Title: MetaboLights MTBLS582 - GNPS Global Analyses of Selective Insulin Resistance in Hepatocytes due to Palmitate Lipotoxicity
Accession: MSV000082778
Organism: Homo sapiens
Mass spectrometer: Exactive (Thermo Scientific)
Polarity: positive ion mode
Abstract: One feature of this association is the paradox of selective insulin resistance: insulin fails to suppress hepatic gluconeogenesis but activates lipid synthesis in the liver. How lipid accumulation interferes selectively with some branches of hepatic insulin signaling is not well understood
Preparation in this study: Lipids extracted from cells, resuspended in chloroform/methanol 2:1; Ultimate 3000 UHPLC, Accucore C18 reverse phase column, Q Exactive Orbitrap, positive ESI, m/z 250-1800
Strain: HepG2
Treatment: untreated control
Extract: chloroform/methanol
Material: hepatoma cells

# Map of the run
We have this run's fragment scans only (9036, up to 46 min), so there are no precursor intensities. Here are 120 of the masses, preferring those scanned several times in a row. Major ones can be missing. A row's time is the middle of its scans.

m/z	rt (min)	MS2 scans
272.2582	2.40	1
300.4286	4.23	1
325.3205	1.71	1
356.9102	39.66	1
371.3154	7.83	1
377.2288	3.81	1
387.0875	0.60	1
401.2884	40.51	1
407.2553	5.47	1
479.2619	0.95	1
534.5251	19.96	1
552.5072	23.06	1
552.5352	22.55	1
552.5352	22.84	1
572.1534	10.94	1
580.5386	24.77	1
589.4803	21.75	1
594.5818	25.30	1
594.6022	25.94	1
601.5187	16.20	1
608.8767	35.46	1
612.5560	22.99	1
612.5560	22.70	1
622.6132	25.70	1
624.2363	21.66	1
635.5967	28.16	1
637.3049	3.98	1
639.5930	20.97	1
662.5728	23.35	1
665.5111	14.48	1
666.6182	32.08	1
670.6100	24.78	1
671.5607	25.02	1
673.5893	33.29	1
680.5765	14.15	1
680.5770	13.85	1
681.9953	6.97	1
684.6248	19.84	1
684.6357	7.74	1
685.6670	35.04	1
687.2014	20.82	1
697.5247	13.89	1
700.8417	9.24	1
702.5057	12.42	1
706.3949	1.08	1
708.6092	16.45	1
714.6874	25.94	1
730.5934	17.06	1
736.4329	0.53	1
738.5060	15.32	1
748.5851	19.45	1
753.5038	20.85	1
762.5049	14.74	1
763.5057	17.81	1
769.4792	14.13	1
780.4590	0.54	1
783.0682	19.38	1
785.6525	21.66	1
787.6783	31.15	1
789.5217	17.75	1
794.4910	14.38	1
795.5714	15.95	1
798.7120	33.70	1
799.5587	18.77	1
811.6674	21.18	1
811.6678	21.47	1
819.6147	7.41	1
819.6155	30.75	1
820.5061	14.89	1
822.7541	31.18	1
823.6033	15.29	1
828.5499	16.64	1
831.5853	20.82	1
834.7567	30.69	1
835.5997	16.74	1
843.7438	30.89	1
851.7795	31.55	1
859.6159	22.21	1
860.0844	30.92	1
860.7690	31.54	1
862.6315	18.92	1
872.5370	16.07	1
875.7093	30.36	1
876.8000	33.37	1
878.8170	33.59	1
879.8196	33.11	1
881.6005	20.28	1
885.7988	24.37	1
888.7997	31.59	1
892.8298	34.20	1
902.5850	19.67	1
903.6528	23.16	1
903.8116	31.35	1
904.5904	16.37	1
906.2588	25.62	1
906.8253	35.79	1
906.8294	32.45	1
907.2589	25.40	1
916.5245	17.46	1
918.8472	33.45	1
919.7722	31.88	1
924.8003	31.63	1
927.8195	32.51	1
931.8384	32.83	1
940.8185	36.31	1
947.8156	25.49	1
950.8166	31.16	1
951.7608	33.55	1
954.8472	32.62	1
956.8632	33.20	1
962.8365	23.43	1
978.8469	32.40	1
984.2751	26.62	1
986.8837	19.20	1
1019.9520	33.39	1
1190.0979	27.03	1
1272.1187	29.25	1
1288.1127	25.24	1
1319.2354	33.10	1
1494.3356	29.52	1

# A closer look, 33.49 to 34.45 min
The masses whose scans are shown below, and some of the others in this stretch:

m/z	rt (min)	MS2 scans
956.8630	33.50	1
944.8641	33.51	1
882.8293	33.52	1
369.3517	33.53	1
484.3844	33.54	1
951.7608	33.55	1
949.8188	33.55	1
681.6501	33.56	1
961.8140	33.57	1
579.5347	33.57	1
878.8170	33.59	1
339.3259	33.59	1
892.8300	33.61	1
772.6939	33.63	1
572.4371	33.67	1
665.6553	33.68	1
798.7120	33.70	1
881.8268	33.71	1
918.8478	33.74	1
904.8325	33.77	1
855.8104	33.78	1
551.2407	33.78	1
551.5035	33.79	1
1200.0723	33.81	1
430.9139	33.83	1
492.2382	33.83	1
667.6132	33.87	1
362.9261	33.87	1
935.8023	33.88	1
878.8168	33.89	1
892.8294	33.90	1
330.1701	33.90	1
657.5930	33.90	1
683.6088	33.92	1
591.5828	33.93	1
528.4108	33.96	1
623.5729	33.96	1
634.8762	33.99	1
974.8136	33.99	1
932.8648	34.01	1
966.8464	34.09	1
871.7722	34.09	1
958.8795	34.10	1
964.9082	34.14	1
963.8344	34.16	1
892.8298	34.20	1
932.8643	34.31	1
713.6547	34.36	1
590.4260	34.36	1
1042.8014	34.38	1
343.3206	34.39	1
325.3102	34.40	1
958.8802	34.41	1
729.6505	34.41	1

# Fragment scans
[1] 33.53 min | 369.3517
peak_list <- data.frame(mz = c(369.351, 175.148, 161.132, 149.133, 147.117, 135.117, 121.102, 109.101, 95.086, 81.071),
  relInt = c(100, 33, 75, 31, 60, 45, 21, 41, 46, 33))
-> Tentatively 5-beta-cholestan-3-beta,6-beta-diol, CC(C)CCCC(C)C1CCC2C3CC(O)C4CC(O)CCC4(C)C3CCC12C or a related isomer (C27H48O2, [M+H-2H2O]+).
Fragment ions: 369.351 C27H45+ (precursor) | 175.148 C13H19+ | 161.132 C12H17+ | 149.133 C11H17+ | 147.117 C11H15+ | 135.117 C10H15+ | 121.102 C9H13+ | 109.101 C8H13+ | 95.086 C7H11+ | 81.071 C6H9+

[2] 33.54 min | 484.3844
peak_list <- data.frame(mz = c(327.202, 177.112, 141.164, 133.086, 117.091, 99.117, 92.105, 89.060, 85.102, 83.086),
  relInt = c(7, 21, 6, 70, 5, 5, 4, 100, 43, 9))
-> Tentatively CCCCCCCCCCOCCOCCOCCOCCOCCOCCOCCO or a related isomer (C24H50O8, [M+NH4]+).
Fragment ions: 327.202 C14H31O8+ | 177.112 C8H17O4+ | 141.164 C10H21+ | 133.086 C6H13O3+ | 117.091 C6H13O2+ | 99.117 C7H15+ | 89.060 C4H9O2+ | 85.102 C6H13+ | 83.086 C6H11+

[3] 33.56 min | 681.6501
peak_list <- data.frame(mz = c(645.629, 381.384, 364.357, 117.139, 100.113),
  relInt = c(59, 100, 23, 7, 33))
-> Ion formula C42H85N2O4+; adduct and structure open.

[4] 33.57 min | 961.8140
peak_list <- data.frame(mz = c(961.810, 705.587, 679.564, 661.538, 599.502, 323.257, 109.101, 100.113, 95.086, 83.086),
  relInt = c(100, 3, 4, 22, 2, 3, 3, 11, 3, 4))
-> Low-mass fragments fit 109.101 C8H13+, 100.113 C6H14N+, 95.086 C7H11+, 83.086 C6H11+. No formula scored well. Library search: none.

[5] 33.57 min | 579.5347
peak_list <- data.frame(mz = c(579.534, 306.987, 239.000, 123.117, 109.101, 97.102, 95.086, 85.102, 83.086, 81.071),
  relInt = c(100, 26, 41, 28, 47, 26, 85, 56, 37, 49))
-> Ion formula probably C37H71O4+.
Fragment ions: 579.534 C37H71O4+ (precursor) | 123.117 C9H15+ | 109.101 C8H13+ | 97.102 C7H13+ | 95.086 C7H11+ | 85.102 C6H13+ | 83.086 C6H11+ | 81.071 C6H9+

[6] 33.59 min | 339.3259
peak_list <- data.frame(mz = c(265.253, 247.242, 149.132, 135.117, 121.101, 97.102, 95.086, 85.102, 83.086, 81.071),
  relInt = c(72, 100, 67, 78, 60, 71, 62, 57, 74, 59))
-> Ion formula C22H43O2+; adduct and structure open.
Fragment ions: 149.132 C11H17+ | 135.117 C10H15+ | 121.101 C9H13+ | 97.102 C7H13+ | 95.086 C7H11+ | 85.102 C6H13+ | 83.086 C6H11+ | 81.071 C6H9+

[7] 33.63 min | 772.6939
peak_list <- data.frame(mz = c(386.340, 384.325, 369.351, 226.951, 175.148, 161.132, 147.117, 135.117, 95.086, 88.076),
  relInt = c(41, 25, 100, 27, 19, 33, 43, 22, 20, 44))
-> Ion formula C53H90NO2+; adduct and structure open. Likely class: Steroids and steroid derivatives.
Fragment ions: 175.148 C13H19+ | 161.132 C12H17+ | 147.117 C11H15+ | 135.117 C10H15+ | 95.086 C7H11+

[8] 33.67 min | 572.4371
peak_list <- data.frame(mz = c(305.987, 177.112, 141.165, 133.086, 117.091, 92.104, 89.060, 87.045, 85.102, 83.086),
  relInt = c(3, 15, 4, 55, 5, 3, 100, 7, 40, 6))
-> Tentatively CCCCCCCCCCOCCOCCOCCOCCOCCOCCOCCOCCOCCO or a related isomer (C28H58O10, [M+NH4]+).
Candidates for C28H58O10 [M+NH4]+, with the chance of each: CCCCCCCCCCOCCOCCOCCOCCOCCOCCOCCOCCOCCO: 0.32 | CC(C)CCCCCCCOCCOCCOCCOCCOCCOCCOCCOCCOCCO: 0.04 | something else: 0.64
Fragment ions: 177.112 C8H17O4+ | 133.086 C6H13O3+ | 117.091 C6H13O2+ | 89.060 C4H9O2+ | 87.045 C4H7O2+ | 85.102 C6H13+ | 83.086 C6H11+

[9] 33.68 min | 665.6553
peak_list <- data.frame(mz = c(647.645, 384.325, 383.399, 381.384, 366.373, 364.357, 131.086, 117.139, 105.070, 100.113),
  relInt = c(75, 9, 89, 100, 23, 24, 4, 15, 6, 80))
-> C42H85N2O3+; most likely C42H84N2O3 as [M+H]+. No structure assigned.

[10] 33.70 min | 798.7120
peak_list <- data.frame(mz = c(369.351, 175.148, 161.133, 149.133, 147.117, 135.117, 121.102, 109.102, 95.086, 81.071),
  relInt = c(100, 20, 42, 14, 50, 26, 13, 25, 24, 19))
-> Ion formula probably C55H92NO2+.
Fragment ions: 161.133 C12H17+ | 149.133 C11H17+ | 147.117 C11H15+ | 135.117 C10H15+ | 121.102 C9H13+ | 109.102 C8H13+ | 95.086 C7H11+ | 81.071 C6H9+

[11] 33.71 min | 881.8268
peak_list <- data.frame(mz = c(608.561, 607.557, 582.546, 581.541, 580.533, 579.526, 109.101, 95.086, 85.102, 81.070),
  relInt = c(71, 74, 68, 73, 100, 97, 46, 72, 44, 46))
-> Ion formula probably C54H109N2O6+. This ion alone may not settle the call.
Fragment ions: 582.546 C36H72NO4+ | 580.533 C36H70NO4+ | 109.101 C8H13+ | 95.086 C7H11+ | 85.102 C6H13+ | 81.070 C6H9+

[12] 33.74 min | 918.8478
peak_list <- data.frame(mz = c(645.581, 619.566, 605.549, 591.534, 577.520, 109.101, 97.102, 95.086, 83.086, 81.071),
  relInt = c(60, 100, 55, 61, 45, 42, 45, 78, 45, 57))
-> Lipid: TG 55:2 (C58H108O6, [M+NH4]+).
Fragment ions: 577.520 C37H69O4+ | 109.101 C8H13+ | 97.102 C7H13+ | 95.086 C7H11+ | 83.086 C6H11+ | 81.071 C6H9+

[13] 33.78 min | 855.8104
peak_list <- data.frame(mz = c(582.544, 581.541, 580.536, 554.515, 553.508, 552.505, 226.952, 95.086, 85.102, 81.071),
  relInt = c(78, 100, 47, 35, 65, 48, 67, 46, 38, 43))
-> Ion formula probably C52H107N2O6+. This ion alone may not settle the call.
Fragment ions: 554.515 C34H68NO4+ | 95.086 C7H11+ | 85.102 C6H13+ | 81.071 C6H9+

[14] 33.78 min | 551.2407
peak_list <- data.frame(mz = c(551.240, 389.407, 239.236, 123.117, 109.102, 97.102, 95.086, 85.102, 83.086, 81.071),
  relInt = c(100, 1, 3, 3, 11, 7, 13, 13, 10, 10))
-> Low-mass fragments fit 123.117 C9H15+, 109.102 C8H13+, 97.102 C7H13+, 95.086 C7H11+, 85.102 C6H13+, 83.086 C6H11+, 81.071 C6H9+. Formula candidates: C33H36NaO6+ 0.11. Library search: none.

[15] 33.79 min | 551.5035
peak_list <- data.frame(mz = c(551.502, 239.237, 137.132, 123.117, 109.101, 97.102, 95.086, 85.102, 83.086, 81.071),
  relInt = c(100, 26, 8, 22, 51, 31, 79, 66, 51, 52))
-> Ion formula probably C35H67O4+.
Fragment ions: 551.502 C35H67O4+ (precursor) | 239.237 C16H31O+ | 123.117 C9H15+ | 109.101 C8H13+ | 97.102 C7H13+ | 95.086 C7H11+ | 85.102 C6H13+ | 83.086 C6H11+ | 81.071 C6H9+

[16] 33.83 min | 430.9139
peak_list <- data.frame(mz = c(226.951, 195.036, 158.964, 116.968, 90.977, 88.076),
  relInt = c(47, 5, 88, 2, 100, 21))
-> Likely salt cluster ion.

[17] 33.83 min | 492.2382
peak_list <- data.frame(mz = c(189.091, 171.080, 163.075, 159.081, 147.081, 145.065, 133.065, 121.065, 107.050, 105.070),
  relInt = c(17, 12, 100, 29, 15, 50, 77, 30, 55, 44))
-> C29H34NO6+; most likely C29H30O6 as [M+NH4]+. No structure assigned.
Candidates for C29H30O6 [M+NH4]+, with the chance of each: c1ccc(OCC2CO2)c(Cc2cccc(Cc3ccccc3OCC3CO3)c2OCC2CO2)c1: 0.09 | CC(c1ccc(OCC2CO2)cc1)(c1ccc(OCC2CO2)cc1)c1ccc(OCC2CO2)cc1: 0.06 | c1cc(OCC2CO2)ccc1Cc1ccc(Cc2ccc(OCC3CO3)cc2)c(OCC2CO2)c1: 0.04 | something else: 0.81
Fragment ions: 189.091 C12H13O2+ | 163.075 C10H11O2+ | 159.081 C11H11O+ | 147.081 C10H11O+ | 145.065 C10H9O+ | 133.065 C9H9O+ | 121.065 C8H9O+ | 107.050 C7H7O+ | 105.070 C8H9+

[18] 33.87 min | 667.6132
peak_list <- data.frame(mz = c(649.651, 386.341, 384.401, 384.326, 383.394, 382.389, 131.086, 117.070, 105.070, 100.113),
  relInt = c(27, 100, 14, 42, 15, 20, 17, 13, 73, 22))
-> Low-mass fragments fit 131.086 C10H11+, 117.070 C9H9+, 105.070 C8H9+, 100.113 C6H14N+. No formula scored well. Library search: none.

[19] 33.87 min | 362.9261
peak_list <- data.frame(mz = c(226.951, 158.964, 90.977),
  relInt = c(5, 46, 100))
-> Likely salt cluster ion.

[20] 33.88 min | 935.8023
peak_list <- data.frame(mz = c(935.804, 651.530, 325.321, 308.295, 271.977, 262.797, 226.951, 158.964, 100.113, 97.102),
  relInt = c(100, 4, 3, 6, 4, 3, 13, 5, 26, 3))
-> Low-mass fragments fit 100.113 C6H14N+, 97.102 C7H13+. No formula scored well. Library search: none.

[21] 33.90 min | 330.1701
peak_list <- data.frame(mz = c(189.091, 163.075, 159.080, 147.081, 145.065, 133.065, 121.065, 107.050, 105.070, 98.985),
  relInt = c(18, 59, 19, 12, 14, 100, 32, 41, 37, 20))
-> Tentatively c1cc(OCC2CO2)ccc1Cc1ccc(OCC2CO2)cc1 or a related isomer (C19H20O4, [M+NH4]+). Likely class: Benzene and substituted derivatives.
Candidates for C19H20O4 [M+NH4]+, with the chance of each: c1cc(OCC2CO2)ccc1Cc1ccc(OCC2CO2)cc1: 0.18 | c1ccc(OCC2CO2)c(Cc2ccccc2OCC2CO2)c1: 0.12 | c1ccc(OCC2CO2)c(Cc2ccc(OCC3CO3)cc2)c1: 0.07 | something else: 0.63
Fragment ions: 189.091 C12H13O2+ | 163.075 C10H11O2+ | 159.080 C11H11O+ | 147.081 C10H11O+ | 145.065 C10H9O+ | 133.065 C9H9O+ | 121.065 C8H9O+ | 107.050 C7H7O+ | 105.070 C8H9+

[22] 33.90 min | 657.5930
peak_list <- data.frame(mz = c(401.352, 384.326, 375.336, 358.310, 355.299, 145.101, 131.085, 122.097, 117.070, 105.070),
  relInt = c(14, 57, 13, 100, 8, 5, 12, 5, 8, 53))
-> Ion formula probably C42H77N2O3+.

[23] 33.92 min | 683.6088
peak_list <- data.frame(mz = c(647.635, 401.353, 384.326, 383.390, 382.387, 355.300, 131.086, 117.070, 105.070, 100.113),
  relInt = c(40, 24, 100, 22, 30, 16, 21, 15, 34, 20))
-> Neutral losses: HCl to 647.635. Low-mass fragments fit 131.086 C10H11+, 117.070 C9H9+, 105.070 C8H9+, 100.113 C6H14N+. No formula scored well. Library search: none.

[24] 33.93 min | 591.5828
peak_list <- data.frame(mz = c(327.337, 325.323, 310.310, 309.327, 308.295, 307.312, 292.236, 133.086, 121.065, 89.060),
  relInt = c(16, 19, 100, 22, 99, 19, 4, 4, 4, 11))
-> C38H75N2O2+; most likely C38H74N2O2 as [M+H]+. No structure assigned.

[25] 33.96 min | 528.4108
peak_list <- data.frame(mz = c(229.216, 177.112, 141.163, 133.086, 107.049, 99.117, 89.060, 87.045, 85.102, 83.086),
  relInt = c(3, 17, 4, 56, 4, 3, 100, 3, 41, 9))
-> Tentatively CCCCCCCCCCOCCOCCOCCOCCOCCOCCOCCOCCO or a related isomer (C26H54O9, [M+NH4]+).
Candidates for C26H54O9 [M+NH4]+, with the chance of each: CCCCCCCCCCOCCOCCOCCOCCOCCOCCOCCOCCO: 0.47 | CC(C)CCCCCCCOCCOCCOCCOCCOCCOCCOCCOCCO: 0.08 | CCCCCC(CCC)COCCOCCOCCOCCOCCOCCOCCOCCO: 0.04 | something else: 0.41
Fragment ions: 177.112 C8H17O4+ | 133.086 C6H13O3+ | 89.060 C4H9O2+ | 85.102 C6H13+ | 83.086 C6H11+

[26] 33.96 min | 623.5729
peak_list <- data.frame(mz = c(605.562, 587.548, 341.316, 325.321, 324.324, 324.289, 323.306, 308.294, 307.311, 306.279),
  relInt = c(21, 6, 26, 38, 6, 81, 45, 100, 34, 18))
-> C38H75N2O4+; most likely C38H74N2O4 as [M+H]+. No structure assigned.

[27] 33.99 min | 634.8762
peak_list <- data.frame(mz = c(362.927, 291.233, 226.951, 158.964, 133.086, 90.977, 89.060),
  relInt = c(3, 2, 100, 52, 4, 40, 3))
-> Likely salt cluster ion.

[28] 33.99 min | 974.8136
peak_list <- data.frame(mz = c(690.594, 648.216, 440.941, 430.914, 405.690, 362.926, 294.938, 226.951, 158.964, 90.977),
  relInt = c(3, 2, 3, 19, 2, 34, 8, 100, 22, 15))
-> Likely salt cluster ion.

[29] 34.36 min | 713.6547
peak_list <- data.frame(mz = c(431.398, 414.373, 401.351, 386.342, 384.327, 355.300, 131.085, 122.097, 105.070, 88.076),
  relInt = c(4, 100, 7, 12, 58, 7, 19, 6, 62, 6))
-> Low-mass fragments fit 122.097 C8H12N+, 105.070 C8H9+, 88.076 C4H10NO+. No formula scored well. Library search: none.

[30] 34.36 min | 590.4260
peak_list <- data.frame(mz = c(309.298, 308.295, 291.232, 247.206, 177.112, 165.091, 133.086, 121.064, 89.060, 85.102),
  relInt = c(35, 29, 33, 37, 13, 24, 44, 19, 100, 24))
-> Tentatively CCCCCCCCCc1ccc(OCCOCCOCCOCCOCCOCCOCCOCCO)cc1 or a related isomer (C31H56O9, [M+NH4]+).
Candidates for C31H56O9 [M+NH4]+, with the chance of each: CCCCCCCCCc1ccc(OCCOCCOCCOCCOCCOCCOCCOCCO)cc1: 0.37 | something else: 0.63
Fragment ions: 247.206 C17H27O+ | 165.091 C10H13O2+ | 121.064 C8H9O+ | 85.102 C6H13+

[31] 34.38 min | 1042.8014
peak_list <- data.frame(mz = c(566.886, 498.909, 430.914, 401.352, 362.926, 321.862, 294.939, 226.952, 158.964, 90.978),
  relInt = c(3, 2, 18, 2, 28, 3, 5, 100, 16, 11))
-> Likely salt cluster ion.

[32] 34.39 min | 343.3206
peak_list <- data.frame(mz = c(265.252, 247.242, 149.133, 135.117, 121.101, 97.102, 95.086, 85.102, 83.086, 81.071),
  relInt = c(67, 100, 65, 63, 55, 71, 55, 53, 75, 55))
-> C21H43O3+; most likely C21H42O3 as [M+H]+. No structure assigned.
Fragment ions: 149.133 C11H17+ | 135.117 C10H15+ | 121.101 C9H13+ | 97.102 C7H13+ | 95.086 C7H11+ | 85.102 C6H13+ | 83.086 C6H11+ | 81.071 C6H9+

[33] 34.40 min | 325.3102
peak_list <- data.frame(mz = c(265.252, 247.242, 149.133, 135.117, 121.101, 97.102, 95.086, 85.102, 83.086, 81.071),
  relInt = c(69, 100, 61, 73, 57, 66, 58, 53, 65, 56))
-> Low-mass fragments fit 121.101 C9H13+, 97.102 C7H13+, 95.086 C7H11+, 85.102 C6H13+, 83.086 C6H11+, 81.071 C6H9+. No formula scored well. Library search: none.

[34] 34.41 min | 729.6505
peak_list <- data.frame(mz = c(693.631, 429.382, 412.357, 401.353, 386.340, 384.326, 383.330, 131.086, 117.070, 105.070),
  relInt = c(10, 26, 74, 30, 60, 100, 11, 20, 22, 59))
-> Formula candidates: C46H85N2O4+ 0.62. If right, neutral C46H84N2O4, [M+H]+. Under C46H85N2O4+: fragments: 693.631 C46H81N2O2+, 131.086 C10H11+, 117.070 C9H9+, 105.070 C8H9+. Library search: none.

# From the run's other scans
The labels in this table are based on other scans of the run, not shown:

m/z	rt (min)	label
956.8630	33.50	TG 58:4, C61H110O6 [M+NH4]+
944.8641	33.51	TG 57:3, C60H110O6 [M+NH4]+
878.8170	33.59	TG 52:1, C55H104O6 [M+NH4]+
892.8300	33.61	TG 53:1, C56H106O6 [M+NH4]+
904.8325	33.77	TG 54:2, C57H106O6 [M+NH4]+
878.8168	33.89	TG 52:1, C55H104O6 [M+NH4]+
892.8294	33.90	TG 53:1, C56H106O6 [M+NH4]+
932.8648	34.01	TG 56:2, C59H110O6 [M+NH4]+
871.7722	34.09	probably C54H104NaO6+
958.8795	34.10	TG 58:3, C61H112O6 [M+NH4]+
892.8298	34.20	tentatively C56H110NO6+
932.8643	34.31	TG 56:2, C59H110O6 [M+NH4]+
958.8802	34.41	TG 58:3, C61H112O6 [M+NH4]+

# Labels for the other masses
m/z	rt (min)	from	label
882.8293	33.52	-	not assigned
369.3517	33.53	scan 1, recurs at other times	tentatively 5-beta-cholestan-3-beta,6-beta-diol or an isomer, C27H48O2 [M+H-2H2O]+ (perhaps background, or a peak's tail)
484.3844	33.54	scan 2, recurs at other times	tentatively CCCCCCCCCCOCCOCCOCCOCCOCCOCCOCCO or an isomer, C24H50O8 [M+NH4]+, usually a lab contaminant (perhaps background, or a peak's tail)
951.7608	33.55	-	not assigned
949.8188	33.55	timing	probably [M+Na]+ of the molecule that gives 944.8641 (TG 57:3)
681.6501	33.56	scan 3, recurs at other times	probably C42H85N2O4+ (perhaps background, or a peak's tail)
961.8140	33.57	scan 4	not assigned
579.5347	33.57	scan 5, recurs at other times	tentatively C37H71O4+ (perhaps background, or a peak's tail)
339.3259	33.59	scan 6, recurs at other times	C22H43O2+ (perhaps background, or a peak's tail)
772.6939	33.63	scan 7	C53H90NO2+
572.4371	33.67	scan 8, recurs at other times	tentatively CCCCCCCCCCOCCOCCOCCOCCOCCOCCOCCOCCOCCO or an isomer, C28H58O10 [M+NH4]+, usually a lab contaminant (perhaps background, or a peak's tail)
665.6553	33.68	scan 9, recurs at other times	probably C42H84N2O3 [M+H]+ (perhaps background, or a peak's tail)
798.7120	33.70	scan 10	tentatively C55H92NO2+
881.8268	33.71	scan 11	tentatively C54H109N2O6+
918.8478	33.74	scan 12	TG 55:2, C58H108O6 [M+NH4]+
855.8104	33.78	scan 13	tentatively C52H107N2O6+
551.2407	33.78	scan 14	not assigned
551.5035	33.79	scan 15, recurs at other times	tentatively C35H67O4+ (perhaps background, or a peak's tail)
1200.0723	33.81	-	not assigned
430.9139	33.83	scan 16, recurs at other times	probably a salt cluster ion (perhaps background, or a peak's tail)
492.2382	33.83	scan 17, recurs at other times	probably C29H30O6 [M+NH4]+ (perhaps background, or a peak's tail)
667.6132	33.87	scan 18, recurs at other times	not assigned (perhaps background, or a peak's tail)
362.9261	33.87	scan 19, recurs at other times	probably a salt cluster ion (perhaps background, or a peak's tail)
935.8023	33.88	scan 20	not assigned
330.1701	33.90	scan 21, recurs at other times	tentatively c1cc(OCC2CO2)ccc1Cc1ccc(OCC2CO2)cc1 or an isomer, C19H20O4 [M+NH4]+, usually a lab contaminant (perhaps background, or a peak's tail)
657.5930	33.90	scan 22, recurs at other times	tentatively C42H77N2O3+ (perhaps background, or a peak's tail)
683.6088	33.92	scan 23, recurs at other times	not assigned (perhaps background, or a peak's tail)
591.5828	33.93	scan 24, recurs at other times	probably C38H74N2O2 [M+H]+ (perhaps background, or a peak's tail)
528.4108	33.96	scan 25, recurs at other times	tentatively CCCCCCCCCCOCCOCCOCCOCCOCCOCCOCCOCCO or an isomer, C26H54O9 [M+NH4]+, usually a lab contaminant (perhaps background, or a peak's tail)
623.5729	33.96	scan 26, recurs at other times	probably C38H74N2O4 [M+H]+ (perhaps background, or a peak's tail)
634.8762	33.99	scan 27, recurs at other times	probably a salt cluster ion (perhaps background, or a peak's tail)
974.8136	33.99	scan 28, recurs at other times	probably a salt cluster ion (perhaps background, or a peak's tail)
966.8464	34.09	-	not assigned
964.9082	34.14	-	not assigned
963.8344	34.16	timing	probably [M+Na]+ of the molecule that gives 958.8795 (TG 58:3)
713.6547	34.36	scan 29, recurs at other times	not assigned (perhaps background, or a peak's tail)
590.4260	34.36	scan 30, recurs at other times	tentatively CCCCCCCCCc1ccc(OCCOCCOCCOCCOCCOCCOCCOCCO)cc1 or an isomer, C31H56O9 [M+NH4]+, usually a lab contaminant (perhaps background, or a peak's tail)
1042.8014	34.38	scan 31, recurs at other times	probably a salt cluster ion (perhaps background, or a peak's tail)
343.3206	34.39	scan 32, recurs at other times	probably C21H42O3 [M+H]+ (perhaps background, or a peak's tail)
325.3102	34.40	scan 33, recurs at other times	not assigned (perhaps background, or a peak's tail)
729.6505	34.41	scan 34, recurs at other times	not assigned (perhaps background, or a peak's tail)

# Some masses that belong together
- At 33.51 min, 2 masses probably come from one molecule, TG 57:3 (C60H110O6): 944.8641 [M+NH4]+ and 949.8188 [M+Na]+.
- At 34.10 min, 2 masses probably come from one molecule, TG 58:3 (C61H112O6): 958.8795 [M+NH4]+ and 963.8344 [M+Na]+.